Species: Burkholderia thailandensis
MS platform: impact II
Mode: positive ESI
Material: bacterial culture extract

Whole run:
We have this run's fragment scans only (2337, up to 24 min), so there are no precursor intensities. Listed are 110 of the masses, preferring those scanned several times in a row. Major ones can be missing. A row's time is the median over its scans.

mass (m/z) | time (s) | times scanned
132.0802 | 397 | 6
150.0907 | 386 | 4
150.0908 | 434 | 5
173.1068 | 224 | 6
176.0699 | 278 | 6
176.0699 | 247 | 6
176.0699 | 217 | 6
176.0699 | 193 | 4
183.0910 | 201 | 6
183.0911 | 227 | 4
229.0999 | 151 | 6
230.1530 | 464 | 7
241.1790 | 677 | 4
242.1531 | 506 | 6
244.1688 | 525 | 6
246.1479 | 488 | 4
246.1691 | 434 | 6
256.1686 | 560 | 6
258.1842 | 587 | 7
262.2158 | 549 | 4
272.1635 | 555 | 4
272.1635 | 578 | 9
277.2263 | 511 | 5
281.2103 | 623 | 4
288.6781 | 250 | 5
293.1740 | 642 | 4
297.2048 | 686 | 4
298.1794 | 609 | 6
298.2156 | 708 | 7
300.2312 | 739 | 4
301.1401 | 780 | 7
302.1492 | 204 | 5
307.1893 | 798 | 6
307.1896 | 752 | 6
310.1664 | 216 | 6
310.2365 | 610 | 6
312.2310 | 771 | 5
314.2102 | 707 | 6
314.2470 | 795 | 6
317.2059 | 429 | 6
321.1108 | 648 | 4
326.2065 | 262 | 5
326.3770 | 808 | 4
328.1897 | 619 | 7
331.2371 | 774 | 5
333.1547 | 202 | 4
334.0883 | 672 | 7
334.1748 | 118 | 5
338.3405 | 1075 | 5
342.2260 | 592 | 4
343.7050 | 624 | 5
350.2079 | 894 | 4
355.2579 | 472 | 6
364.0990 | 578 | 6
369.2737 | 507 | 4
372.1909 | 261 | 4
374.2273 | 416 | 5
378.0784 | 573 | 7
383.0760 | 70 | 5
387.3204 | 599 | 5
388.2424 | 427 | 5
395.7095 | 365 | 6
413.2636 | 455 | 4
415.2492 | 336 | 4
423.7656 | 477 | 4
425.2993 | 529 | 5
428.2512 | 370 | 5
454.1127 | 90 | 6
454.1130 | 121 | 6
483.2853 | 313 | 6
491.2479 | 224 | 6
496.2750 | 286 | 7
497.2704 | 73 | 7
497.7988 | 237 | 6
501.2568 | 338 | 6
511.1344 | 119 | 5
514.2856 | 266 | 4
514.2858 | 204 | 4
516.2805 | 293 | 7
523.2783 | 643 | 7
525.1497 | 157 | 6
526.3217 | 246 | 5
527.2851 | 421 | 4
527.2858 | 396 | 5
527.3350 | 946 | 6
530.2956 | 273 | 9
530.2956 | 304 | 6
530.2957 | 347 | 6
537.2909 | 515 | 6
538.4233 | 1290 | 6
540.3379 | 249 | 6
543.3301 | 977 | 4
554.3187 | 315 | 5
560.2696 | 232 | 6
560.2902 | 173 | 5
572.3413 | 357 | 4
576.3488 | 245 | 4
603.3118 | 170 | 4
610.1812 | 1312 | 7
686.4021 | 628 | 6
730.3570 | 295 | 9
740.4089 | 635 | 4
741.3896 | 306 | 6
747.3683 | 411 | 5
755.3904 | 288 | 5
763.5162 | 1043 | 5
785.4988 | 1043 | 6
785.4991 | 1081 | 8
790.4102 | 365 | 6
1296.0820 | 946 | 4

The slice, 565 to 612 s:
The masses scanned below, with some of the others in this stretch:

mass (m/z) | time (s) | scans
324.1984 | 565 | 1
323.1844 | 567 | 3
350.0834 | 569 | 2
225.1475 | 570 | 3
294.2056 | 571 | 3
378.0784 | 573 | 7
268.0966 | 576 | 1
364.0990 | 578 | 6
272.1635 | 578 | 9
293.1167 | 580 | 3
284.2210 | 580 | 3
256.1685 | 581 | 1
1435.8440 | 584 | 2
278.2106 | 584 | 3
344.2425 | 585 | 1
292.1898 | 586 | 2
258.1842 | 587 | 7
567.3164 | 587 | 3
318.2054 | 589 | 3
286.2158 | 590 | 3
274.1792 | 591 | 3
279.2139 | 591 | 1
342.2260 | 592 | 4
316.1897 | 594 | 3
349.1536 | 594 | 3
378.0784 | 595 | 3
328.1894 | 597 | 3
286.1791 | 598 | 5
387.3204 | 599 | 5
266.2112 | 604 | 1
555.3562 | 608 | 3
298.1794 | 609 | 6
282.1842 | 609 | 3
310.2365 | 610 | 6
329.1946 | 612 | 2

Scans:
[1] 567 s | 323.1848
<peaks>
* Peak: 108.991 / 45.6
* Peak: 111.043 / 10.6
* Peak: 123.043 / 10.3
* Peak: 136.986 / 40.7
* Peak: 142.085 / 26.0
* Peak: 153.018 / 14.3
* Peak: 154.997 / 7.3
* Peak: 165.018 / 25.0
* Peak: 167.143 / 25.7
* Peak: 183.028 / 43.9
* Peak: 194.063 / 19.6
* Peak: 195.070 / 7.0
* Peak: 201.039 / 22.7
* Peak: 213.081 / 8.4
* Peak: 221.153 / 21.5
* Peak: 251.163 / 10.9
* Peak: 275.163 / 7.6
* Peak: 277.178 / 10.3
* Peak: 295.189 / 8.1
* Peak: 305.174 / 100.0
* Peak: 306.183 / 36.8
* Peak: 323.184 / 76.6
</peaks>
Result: C18H27O5+; most likely C18H26O5 as [M+H]+. No structure assigned.
Possible structures for C18H26O5 [M+H]+ (probability): CCCCCCCC=C(C)C(=O)c1cc(C(=O)CCO)oc1O (in silico) 11% | none of these 89%
Assigned peaks: 323.184 = C18H27O5+ (precursor) | 305.174 = C18H25O4+ | 295.189 = C17H27O4+ | 277.178 = C17H25O3+ | 275.163 = C17H23O3+ | 251.163 = C15H23O3+ | 221.153 = C14H21O2+ | 183.028 = C8H7O5+ | 167.143 = C11H19O+ | 165.018 = C8H5O4+ | 153.018 = C7H5O4+ | 123.043 = C7H7O2+ | 111.043 = C6H7O2+

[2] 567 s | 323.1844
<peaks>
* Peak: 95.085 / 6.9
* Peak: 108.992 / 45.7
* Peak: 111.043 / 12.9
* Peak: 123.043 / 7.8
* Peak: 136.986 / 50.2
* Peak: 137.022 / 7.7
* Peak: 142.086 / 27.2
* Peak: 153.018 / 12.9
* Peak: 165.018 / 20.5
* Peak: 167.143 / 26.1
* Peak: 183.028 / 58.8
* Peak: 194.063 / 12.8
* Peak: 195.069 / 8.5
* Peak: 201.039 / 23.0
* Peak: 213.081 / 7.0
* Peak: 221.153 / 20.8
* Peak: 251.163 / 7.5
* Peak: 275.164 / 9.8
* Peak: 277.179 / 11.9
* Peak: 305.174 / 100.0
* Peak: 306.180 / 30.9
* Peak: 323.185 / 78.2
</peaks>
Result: C18H27O5+; most likely C18H26O5 as [M+H]+. No structure assigned.
Possible structures for C18H26O5 [M+H]+ (probability): CCCCCCCC=C(C)C(=O)c1cc(C(=O)CCO)oc1O (in silico) 11% | none of these 89%
Assigned peaks: 323.185 = C18H27O5+ (precursor) | 306.180 = C18H26O4+• | 305.174 = C18H25O4+ | 277.179 = C17H25O3+ | 251.163 = C15H23O3+ | 221.153 = C14H21O2+ | 183.028 = C8H7O5+ | 167.143 = C11H19O+ | 165.018 = C8H5O4+ | 153.018 = C7H5O4+ | 137.022 = C7H5O3+ | 123.043 = C7H7O2+ | 111.043 = C6H7O2+ | 95.085 = C7H11+

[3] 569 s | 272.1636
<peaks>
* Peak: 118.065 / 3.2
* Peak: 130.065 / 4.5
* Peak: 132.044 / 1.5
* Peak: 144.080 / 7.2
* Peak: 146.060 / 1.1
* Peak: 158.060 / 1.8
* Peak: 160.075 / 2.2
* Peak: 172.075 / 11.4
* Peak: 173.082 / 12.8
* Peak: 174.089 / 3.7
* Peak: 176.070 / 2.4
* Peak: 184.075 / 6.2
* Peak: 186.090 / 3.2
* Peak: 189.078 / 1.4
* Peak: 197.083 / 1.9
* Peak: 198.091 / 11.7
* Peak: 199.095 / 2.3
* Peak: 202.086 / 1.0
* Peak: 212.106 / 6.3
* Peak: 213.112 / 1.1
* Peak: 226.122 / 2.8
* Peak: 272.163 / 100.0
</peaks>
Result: HMHQ-N-oxide:db, C17H21NO2, [M+H]+, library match (level 2). SMILES CCCCC=CCc1c(C)c(O)c2ccccc2[n+]1[O-] Stereochemistry is not determined.
Assigned peaks: 272.163 = C17H22NO2+ (precursor) | 226.122 = C15H16NO+ | 212.106 = C14H14NO+ | 202.086 = C12H12NO2+ | 198.091 = C13H12NO+ | 197.083 = C13H11NO+• | 189.078 = C11H11NO2+• | 186.090 = C12H12NO+ | 184.075 = C12H10NO+ | 176.070 = C10H10NO2+ | 173.082 = C11H11NO+• | 172.075 = C11H10NO+ | 160.075 = C10H10NO+ | 158.060 = C10H8NO+ | 146.060 = C9H8NO+ | 144.080 = C10H10N+ | 132.044 = C8H6NO+ | 130.065 = C9H8N+ | 118.065 = C8H8N+

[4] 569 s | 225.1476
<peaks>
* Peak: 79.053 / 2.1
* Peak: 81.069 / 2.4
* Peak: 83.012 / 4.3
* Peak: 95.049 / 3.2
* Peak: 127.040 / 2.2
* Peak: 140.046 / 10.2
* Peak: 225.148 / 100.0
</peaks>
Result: C13H21O3+; most likely C13H20O3 as [M+H]+. No structure assigned. Likely class: Pyrans.
Possible structures for C13H20O3 [M+H]+ (probability): Violapyrone I, CCCCCCCc1cc(O)c(C)c(=O)o1 13% | Violapyrone B, Cc1c(O)cc(CCCCC(C)C)oc1=O 8% | none of these 79%
Assigned peaks: 225.148 = C13H21O3+ (precursor) | 140.046 = C7H8O3+• | 95.049 = C6H7O+ | 83.012 = C4H3O2+ | 81.069 = C6H9+ | 79.053 = C6H7+

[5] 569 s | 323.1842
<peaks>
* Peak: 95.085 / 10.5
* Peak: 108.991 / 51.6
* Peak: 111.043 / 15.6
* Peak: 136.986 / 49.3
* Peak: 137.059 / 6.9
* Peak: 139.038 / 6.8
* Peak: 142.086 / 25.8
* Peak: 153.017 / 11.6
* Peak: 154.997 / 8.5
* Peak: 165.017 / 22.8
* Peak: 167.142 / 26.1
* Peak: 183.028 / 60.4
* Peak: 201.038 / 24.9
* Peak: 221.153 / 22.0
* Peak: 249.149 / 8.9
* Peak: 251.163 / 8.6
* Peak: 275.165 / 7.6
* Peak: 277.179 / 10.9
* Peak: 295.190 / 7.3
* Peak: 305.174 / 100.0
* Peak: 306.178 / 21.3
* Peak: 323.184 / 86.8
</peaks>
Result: C18H27O5+; most likely C18H26O5 as [M+H]+. No structure assigned.
Possible structures for C18H26O5 [M+H]+ (probability): CCCCCCCC=C(C)C(=O)c1cc(C(=O)CCO)oc1O (in silico) 11% | none of these 89%
Assigned peaks: 323.184 = C18H27O5+ (precursor) | 305.174 = C18H25O4+ | 295.190 = C17H27O4+ | 277.179 = C17H25O3+ | 251.163 = C15H23O3+ | 221.153 = C14H21O2+ | 183.028 = C8H7O5+ | 167.142 = C11H19O+ | 165.017 = C8H5O4+ | 153.017 = C7H5O4+ | 139.038 = C7H7O3+ | 137.059 = C8H9O2+ | 111.043 = C6H7O2+ | 95.085 = C7H11+

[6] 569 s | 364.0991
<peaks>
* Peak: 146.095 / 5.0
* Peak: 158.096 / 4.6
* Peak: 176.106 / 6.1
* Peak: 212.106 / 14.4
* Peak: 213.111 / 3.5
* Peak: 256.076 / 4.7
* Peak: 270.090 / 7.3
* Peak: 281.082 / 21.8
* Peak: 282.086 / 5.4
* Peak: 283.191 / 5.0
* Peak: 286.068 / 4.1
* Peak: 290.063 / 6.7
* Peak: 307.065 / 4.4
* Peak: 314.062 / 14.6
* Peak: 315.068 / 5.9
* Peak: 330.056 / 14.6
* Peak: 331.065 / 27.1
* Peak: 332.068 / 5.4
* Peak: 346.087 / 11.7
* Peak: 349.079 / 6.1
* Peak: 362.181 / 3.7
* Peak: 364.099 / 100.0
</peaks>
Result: Composition C21H18NO3S+; not identified further.
Assigned peaks: 364.099 = C21H18NO3S+ (precursor) | 346.087 = C21H16NO2S+ | 331.065 = C20H13NO2S+• | 330.056 = C20H12NO2S+ | 314.062 = C20H12NOS+ | 307.065 = C18H13NO2S+• | 290.063 = C18H12NOS+ | 286.068 = C19H12NS+ | 281.082 = C20H11NO+• | 270.090 = C19H12NO+ | 256.076 = C18H10NO+ | 212.106 = C14H14NO+ | 158.096 = C11H12N+ | 146.095 = C10H12N+

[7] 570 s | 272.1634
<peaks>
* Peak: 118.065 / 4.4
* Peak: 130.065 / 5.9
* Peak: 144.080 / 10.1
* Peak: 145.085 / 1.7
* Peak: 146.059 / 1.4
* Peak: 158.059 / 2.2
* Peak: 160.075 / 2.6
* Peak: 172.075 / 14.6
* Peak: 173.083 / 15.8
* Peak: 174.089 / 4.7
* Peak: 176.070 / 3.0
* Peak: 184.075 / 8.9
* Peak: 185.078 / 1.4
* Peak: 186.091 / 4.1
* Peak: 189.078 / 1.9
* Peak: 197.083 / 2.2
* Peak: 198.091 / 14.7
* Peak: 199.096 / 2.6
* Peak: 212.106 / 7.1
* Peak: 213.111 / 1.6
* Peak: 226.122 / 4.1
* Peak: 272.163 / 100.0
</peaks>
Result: HMHQ-N-oxide:db, C17H21NO2, [M+H]+, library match (level 2). SMILES CCCCC=CCc1c(C)c(O)c2ccccc2[n+]1[O-].
Assigned peaks: 272.163 = C17H22NO2+ (precursor) | 226.122 = C15H16NO+ | 212.106 = C14H14NO+ | 198.091 = C13H12NO+ | 197.083 = C13H11NO+• | 189.078 = C11H11NO2+• | 186.091 = C12H12NO+ | 184.075 = C12H10NO+ | 176.070 = C10H10NO2+ | 173.083 = C11H11NO+• | 172.075 = C11H10NO+ | 160.075 = C10H10NO+ | 158.059 = C10H8NO+ | 146.059 = C9H8NO+ | 144.080 = C10H10N+ | 130.065 = C9H8N+ | 118.065 = C8H8N+

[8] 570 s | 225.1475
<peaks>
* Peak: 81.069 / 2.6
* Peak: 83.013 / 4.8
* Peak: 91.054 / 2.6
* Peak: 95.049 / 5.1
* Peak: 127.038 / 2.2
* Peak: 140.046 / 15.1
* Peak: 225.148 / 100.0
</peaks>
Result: C13H21O3+; most likely C13H20O3 as [M+H]+. No structure assigned. Likely class: Pyrans.
Possible structures for C13H20O3 [M+H]+ (probability): Violapyrone I, CCCCCCCc1cc(O)c(C)c(=O)o1 13% | Violapyrone B, Cc1c(O)cc(CCCCC(C)C)oc1=O 8% | none of these 79%
Assigned peaks: 225.148 = C13H21O3+ (precursor) | 140.046 = C7H8O3+• | 127.038 = C6H7O3+ | 95.049 = C6H7O+ | 91.054 = C7H7+ | 83.013 = C4H3O2+ | 81.069 = C6H9+

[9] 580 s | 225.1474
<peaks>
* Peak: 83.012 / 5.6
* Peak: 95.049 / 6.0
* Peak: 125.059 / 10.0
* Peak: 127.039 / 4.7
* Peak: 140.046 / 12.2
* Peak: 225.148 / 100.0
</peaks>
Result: C13H21O3+; most likely C13H20O3 as [M+H]+. No structure assigned.
Possible structures for C13H20O3 [M+H]+ (probability): 5-hexyl-4-methoxy-6-methylpyran-2-one, CCCCCCc1c(OC)cc(=O)oc1C 10% | CCCCCCc1oc(=O)cc(OC)c1C (in silico) 5% | none of these 85%
Assigned peaks: 225.148 = C13H21O3+ (precursor) | 140.046 = C7H8O3+• | 127.039 = C6H7O3+ | 125.059 = C7H9O2+ | 95.049 = C6H7O+ | 83.012 = C4H3O2+

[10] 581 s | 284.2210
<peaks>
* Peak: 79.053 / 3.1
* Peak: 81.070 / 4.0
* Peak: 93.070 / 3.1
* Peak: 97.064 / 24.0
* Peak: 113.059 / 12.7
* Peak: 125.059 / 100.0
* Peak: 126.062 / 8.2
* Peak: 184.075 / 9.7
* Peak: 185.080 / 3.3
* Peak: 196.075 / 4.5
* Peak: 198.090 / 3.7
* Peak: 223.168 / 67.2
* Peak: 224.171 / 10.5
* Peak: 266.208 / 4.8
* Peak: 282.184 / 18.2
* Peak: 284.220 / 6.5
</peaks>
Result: Tentative composition C16H30NO3+.
Assigned peaks: 284.220 = C16H30NO3+ (precursor) | 223.168 = C14H23O2+ | 125.059 = C7H9O2+ | 113.059 = C6H9O2+ | 97.064 = C6H9O+

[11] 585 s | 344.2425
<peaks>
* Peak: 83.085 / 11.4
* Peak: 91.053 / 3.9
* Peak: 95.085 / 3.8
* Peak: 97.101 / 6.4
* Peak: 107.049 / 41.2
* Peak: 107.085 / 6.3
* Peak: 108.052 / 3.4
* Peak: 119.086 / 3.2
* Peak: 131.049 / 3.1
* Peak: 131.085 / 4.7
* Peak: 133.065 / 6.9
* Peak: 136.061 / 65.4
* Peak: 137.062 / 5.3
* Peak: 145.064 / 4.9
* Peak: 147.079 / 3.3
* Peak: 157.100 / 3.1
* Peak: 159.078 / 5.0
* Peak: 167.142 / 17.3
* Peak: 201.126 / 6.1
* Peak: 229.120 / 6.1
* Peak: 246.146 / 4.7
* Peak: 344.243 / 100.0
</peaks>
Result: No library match. No confident formula. By mass alone: 167.142 C11H19O+, 136.061 C5H6N5+, 131.085 C10H11+, 107.085 C8H11+, 107.049 C7H7O+, 97.101 C7H13+, 95.085 C7H11+, 83.085 C6H11+. Possible markers: 136.061 (protonated adenine).

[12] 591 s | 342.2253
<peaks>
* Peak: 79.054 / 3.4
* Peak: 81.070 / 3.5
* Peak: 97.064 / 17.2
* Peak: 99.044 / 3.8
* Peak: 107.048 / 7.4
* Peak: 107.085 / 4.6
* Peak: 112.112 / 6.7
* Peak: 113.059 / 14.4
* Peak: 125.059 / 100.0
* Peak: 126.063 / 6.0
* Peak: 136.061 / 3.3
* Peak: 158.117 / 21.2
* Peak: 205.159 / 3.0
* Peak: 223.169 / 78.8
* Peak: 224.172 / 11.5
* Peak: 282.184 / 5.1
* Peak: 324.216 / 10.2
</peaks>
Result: Composition C18H32NO5+; not identified further.
Assigned peaks: 324.216 = C18H30NO4+ | 223.169 = C14H23O2+ | 158.117 = C8H16NO2+ | 125.059 = C7H9O2+ | 113.059 = C6H9O2+ | 112.112 = C7H14N+ | 107.085 = C8H11+ | 107.048 = C7H7O+ | 97.064 = C6H9O+

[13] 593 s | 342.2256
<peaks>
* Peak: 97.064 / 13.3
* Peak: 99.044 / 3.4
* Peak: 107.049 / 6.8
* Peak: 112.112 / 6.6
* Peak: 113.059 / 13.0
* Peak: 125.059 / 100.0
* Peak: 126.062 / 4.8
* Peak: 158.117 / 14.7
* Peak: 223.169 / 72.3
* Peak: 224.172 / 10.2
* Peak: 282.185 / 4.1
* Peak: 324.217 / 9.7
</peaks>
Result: Composition C18H32NO5+; not identified further.
Assigned peaks: 223.169 = C14H23O2+ | 158.117 = C8H16NO2+ | 125.059 = C7H9O2+ | 113.059 = C6H9O2+ | 112.112 = C7H14N+ | 107.049 = C7H7O+ | 97.064 = C6H9O+

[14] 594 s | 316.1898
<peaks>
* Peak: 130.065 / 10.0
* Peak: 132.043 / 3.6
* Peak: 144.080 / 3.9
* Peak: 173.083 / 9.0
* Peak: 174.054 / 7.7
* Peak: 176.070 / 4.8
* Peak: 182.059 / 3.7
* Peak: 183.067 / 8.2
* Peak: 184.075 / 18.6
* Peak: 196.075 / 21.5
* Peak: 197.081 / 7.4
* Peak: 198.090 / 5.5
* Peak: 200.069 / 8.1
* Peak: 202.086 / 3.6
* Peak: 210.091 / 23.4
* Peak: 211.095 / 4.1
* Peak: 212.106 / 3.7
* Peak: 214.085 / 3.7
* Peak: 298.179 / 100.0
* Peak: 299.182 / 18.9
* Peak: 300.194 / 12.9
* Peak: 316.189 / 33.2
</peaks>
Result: C19H26NO3+; most likely C19H25NO3 as [M+H]+. No structure assigned.
Assigned peaks: 316.189 = C19H26NO3+ (precursor) | 298.179 = C19H24NO2+ | 200.069 = C12H10NO2+ | 198.090 = C13H12NO+ | 184.075 = C12H10NO+ | 176.070 = C10H10NO2+ | 174.054 = C10H8NO2+ | 130.065 = C9H8N+

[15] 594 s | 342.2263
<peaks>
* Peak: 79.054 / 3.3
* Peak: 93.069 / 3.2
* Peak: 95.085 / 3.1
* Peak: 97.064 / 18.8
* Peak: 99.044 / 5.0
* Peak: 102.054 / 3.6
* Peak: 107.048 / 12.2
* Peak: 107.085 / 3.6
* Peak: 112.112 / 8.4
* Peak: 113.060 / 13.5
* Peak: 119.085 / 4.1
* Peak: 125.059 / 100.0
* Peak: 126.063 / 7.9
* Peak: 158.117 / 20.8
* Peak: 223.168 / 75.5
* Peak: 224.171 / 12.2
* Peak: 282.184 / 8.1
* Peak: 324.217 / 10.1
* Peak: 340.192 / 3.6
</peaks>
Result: Composition C18H32NO5+; not identified further.
Assigned peaks: 324.217 = C18H30NO4+ | 223.168 = C14H23O2+ | 158.117 = C8H16NO2+ | 125.059 = C7H9O2+ | 119.085 = C9H11+ | 113.060 = C6H9O2+ | 112.112 = C7H14N+ | 107.048 = C7H7O+ | 99.044 = C5H7O2+ | 97.064 = C6H9O+

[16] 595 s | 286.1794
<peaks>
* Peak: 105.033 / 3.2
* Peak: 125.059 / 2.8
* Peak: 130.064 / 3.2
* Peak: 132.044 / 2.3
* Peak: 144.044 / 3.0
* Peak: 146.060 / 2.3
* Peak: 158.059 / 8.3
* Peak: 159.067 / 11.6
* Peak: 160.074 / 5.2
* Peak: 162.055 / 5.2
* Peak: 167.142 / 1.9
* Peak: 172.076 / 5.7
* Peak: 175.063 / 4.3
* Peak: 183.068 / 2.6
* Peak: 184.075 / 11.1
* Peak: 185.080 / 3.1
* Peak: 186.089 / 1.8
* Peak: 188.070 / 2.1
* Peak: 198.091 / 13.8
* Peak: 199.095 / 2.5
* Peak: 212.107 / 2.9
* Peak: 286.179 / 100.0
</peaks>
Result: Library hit: CCCCCC=CCc1c(C)c(O)c2ccccc2[n+]1[O-]; C18H23NO2; [M+H]+. Regioisomers cannot be ruled out by MS2.
Assigned peaks: 286.179 = C18H24NO2+ (precursor) | 212.107 = C14H14NO+ | 198.091 = C13H12NO+ | 188.070 = C11H10NO2+ | 184.075 = C12H10NO+ | 175.063 = C10H9NO2+• | 172.076 = C11H10NO+ | 162.055 = C9H8NO2+ | 160.074 = C10H10NO+ | 159.067 = C10H9NO+• | 158.059 = C10H8NO+ | 146.060 = C9H8NO+ | 144.044 = C9H6NO+ | 132.044 = C8H6NO+ | 130.064 = C9H8N+

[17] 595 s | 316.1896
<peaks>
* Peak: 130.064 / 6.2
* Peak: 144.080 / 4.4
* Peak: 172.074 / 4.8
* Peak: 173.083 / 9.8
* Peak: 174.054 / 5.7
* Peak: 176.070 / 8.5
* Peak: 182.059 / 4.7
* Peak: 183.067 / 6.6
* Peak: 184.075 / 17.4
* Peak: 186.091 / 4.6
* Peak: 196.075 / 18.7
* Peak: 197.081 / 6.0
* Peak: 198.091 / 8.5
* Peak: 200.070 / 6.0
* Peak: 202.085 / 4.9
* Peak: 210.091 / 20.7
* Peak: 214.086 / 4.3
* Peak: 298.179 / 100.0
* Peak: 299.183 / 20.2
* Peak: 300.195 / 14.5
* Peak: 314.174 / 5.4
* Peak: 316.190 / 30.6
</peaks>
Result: C19H26NO3+; most likely C19H25NO3 as [M+H]+. No structure assigned.
Assigned peaks: 316.190 = C19H26NO3+ (precursor) | 298.179 = C19H24NO2+ | 214.086 = C13H12NO2+ | 202.085 = C12H12NO2+ | 200.070 = C12H10NO2+ | 198.091 = C13H12NO+ | 186.091 = C12H12NO+ | 184.075 = C12H10NO+ | 176.070 = C10H10NO2+ | 174.054 = C10H8NO2+ | 172.074 = C11H10NO+ | 144.080 = C10H10N+ | 130.064 = C9H8N+

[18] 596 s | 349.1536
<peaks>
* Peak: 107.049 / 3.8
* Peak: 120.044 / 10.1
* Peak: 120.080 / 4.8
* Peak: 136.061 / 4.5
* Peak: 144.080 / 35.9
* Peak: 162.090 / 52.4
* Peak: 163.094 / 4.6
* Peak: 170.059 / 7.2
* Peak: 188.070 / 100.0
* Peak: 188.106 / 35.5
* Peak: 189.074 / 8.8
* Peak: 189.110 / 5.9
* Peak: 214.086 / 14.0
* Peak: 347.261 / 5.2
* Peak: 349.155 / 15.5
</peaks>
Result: C21H21N2O3+; most likely C21H20N2O3 as [M+H]+. No structure assigned.
Assigned peaks: 349.155 = C21H21N2O3+ (precursor) | 214.086 = C13H12NO2+ | 188.106 = C12H14NO+ | 188.070 = C11H10NO2+ | 170.059 = C11H8NO+ | 162.090 = C10H12NO+ | 144.080 = C10H10N+ | 120.080 = C8H10N+ | 120.044 = C7H6NO+

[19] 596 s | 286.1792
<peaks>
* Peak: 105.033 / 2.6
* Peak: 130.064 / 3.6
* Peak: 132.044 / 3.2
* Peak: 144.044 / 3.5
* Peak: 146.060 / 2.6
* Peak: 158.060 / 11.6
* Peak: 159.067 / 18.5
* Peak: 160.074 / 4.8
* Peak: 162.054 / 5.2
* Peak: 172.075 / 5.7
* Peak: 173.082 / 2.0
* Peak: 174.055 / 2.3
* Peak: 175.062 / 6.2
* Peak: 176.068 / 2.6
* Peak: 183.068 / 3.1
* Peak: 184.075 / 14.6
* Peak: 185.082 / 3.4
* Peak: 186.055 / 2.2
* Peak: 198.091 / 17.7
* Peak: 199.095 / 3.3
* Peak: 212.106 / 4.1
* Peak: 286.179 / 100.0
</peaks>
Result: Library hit: CCCCCC=CCc1c(C)c(O)c2ccccc2[n+]1[O-]; C18H23NO2; [M+H]+.
Assigned peaks: 286.179 = C18H24NO2+ (precursor) | 212.106 = C14H14NO+ | 198.091 = C13H12NO+ | 186.055 = C11H8NO2+ | 184.075 = C12H10NO+ | 183.068 = C12H9NO+• | 175.062 = C10H9NO2+• | 174.055 = C10H8NO2+ | 173.082 = C11H11NO+• | 172.075 = C11H10NO+ | 162.054 = C9H8NO2+ | 160.074 = C10H10NO+ | 159.067 = C10H9NO+• | 158.060 = C10H8NO+ | 146.060 = C9H8NO+ | 144.044 = C9H6NO+ | 132.044 = C8H6NO+ | 130.064 = C9H8N+

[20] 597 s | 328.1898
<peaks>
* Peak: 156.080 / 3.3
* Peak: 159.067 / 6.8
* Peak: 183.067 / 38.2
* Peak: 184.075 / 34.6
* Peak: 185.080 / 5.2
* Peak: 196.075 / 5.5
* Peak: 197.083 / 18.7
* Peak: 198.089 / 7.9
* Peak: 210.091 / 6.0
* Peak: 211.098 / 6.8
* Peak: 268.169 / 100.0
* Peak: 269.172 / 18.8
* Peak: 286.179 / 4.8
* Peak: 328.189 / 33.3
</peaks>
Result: The ion is best explained as C20H26NO3+.
Assigned peaks: 328.189 = C20H26NO3+ (precursor) | 286.179 = C18H24NO2+ | 268.169 = C18H22NO+ | 210.091 = C14H12NO+ | 197.083 = C13H11NO+• | 196.075 = C13H10NO+ | 184.075 = C12H10NO+ | 183.067 = C12H9NO+•

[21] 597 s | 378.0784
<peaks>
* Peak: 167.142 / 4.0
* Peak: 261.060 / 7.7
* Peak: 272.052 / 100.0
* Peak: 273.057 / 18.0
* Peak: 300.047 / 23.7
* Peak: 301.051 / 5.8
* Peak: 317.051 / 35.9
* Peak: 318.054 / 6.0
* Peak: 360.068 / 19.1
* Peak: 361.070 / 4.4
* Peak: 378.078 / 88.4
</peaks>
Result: Ion C15H17NNaO9+; neutral C15H17NO9, RDBE 8; structure open.
Assigned peaks: 378.078 = C15H17NNaO9+ (precursor) | 360.068 = C15H15NNaO8+ | 300.047 = C13H11NNaO6+ | 272.052 = C12H11NNaO5+ | 261.060 = C10H13O8+

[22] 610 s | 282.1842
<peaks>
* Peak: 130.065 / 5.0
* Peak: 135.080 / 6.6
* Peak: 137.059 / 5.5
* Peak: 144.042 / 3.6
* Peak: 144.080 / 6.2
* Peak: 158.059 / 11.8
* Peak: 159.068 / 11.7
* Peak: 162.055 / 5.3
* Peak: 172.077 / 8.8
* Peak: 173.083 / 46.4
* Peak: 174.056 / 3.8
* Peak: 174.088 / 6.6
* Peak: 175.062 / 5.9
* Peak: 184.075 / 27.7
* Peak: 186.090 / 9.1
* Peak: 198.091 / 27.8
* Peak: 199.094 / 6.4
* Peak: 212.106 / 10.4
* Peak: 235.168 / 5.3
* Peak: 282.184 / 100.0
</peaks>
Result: The ion is best explained as C19H24NO+.
Assigned peaks: 282.184 = C19H24NO+ (precursor) | 212.106 = C14H14NO+ | 198.091 = C13H12NO+ | 186.090 = C12H12NO+ | 184.075 = C12H10NO+ | 173.083 = C11H11NO+• | 159.068 = C10H9NO+• | 158.059 = C10H8NO+ | 144.080 = C10H10N+ | 135.080 = C9H11O+ | 130.065 = C9H8N+

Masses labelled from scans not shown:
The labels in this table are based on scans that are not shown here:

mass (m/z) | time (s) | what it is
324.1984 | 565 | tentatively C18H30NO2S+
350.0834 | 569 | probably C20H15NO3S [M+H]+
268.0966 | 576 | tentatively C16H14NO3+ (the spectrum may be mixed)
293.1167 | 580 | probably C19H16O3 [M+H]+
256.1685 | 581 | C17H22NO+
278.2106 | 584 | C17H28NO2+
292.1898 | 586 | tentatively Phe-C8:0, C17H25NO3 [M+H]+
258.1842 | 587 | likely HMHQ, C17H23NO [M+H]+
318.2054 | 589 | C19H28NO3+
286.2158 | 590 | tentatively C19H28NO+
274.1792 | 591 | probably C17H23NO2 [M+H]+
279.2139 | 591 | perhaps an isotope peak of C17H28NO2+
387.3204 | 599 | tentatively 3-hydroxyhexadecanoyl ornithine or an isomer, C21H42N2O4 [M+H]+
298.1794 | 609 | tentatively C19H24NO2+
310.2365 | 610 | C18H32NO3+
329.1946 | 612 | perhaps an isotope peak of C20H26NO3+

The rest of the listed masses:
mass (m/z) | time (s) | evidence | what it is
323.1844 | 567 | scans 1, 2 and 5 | probably C18H26O5 [M+H]+
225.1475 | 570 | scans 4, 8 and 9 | probably C13H20O3 [M+H]+
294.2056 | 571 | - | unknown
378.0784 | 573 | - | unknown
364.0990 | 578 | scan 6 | C21H18NO3S+
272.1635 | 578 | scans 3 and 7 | putatively HMHQ-N-oxide:db, C17H21NO2 [M+H]+
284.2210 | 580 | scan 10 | tentatively C16H30NO3+
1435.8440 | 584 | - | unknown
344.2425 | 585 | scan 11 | unknown
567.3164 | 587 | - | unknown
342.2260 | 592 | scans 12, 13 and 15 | C18H32NO5+
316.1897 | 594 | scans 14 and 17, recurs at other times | probably C19H25NO3 [M+H]+ (perhaps background, or a peak's tail)
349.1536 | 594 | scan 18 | probably C21H20N2O3 [M+H]+
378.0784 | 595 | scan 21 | C15H17NNaO9+
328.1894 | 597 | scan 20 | C20H26NO3+
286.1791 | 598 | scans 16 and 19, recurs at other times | putatively CCCCCC=CCc1c(C)c(O)c2ccccc2[n+]1[O-], C18H23NO2 [M+H]+ (perhaps background, or a peak's tail)
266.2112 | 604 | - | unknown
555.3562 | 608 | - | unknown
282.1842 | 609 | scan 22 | C19H24NO+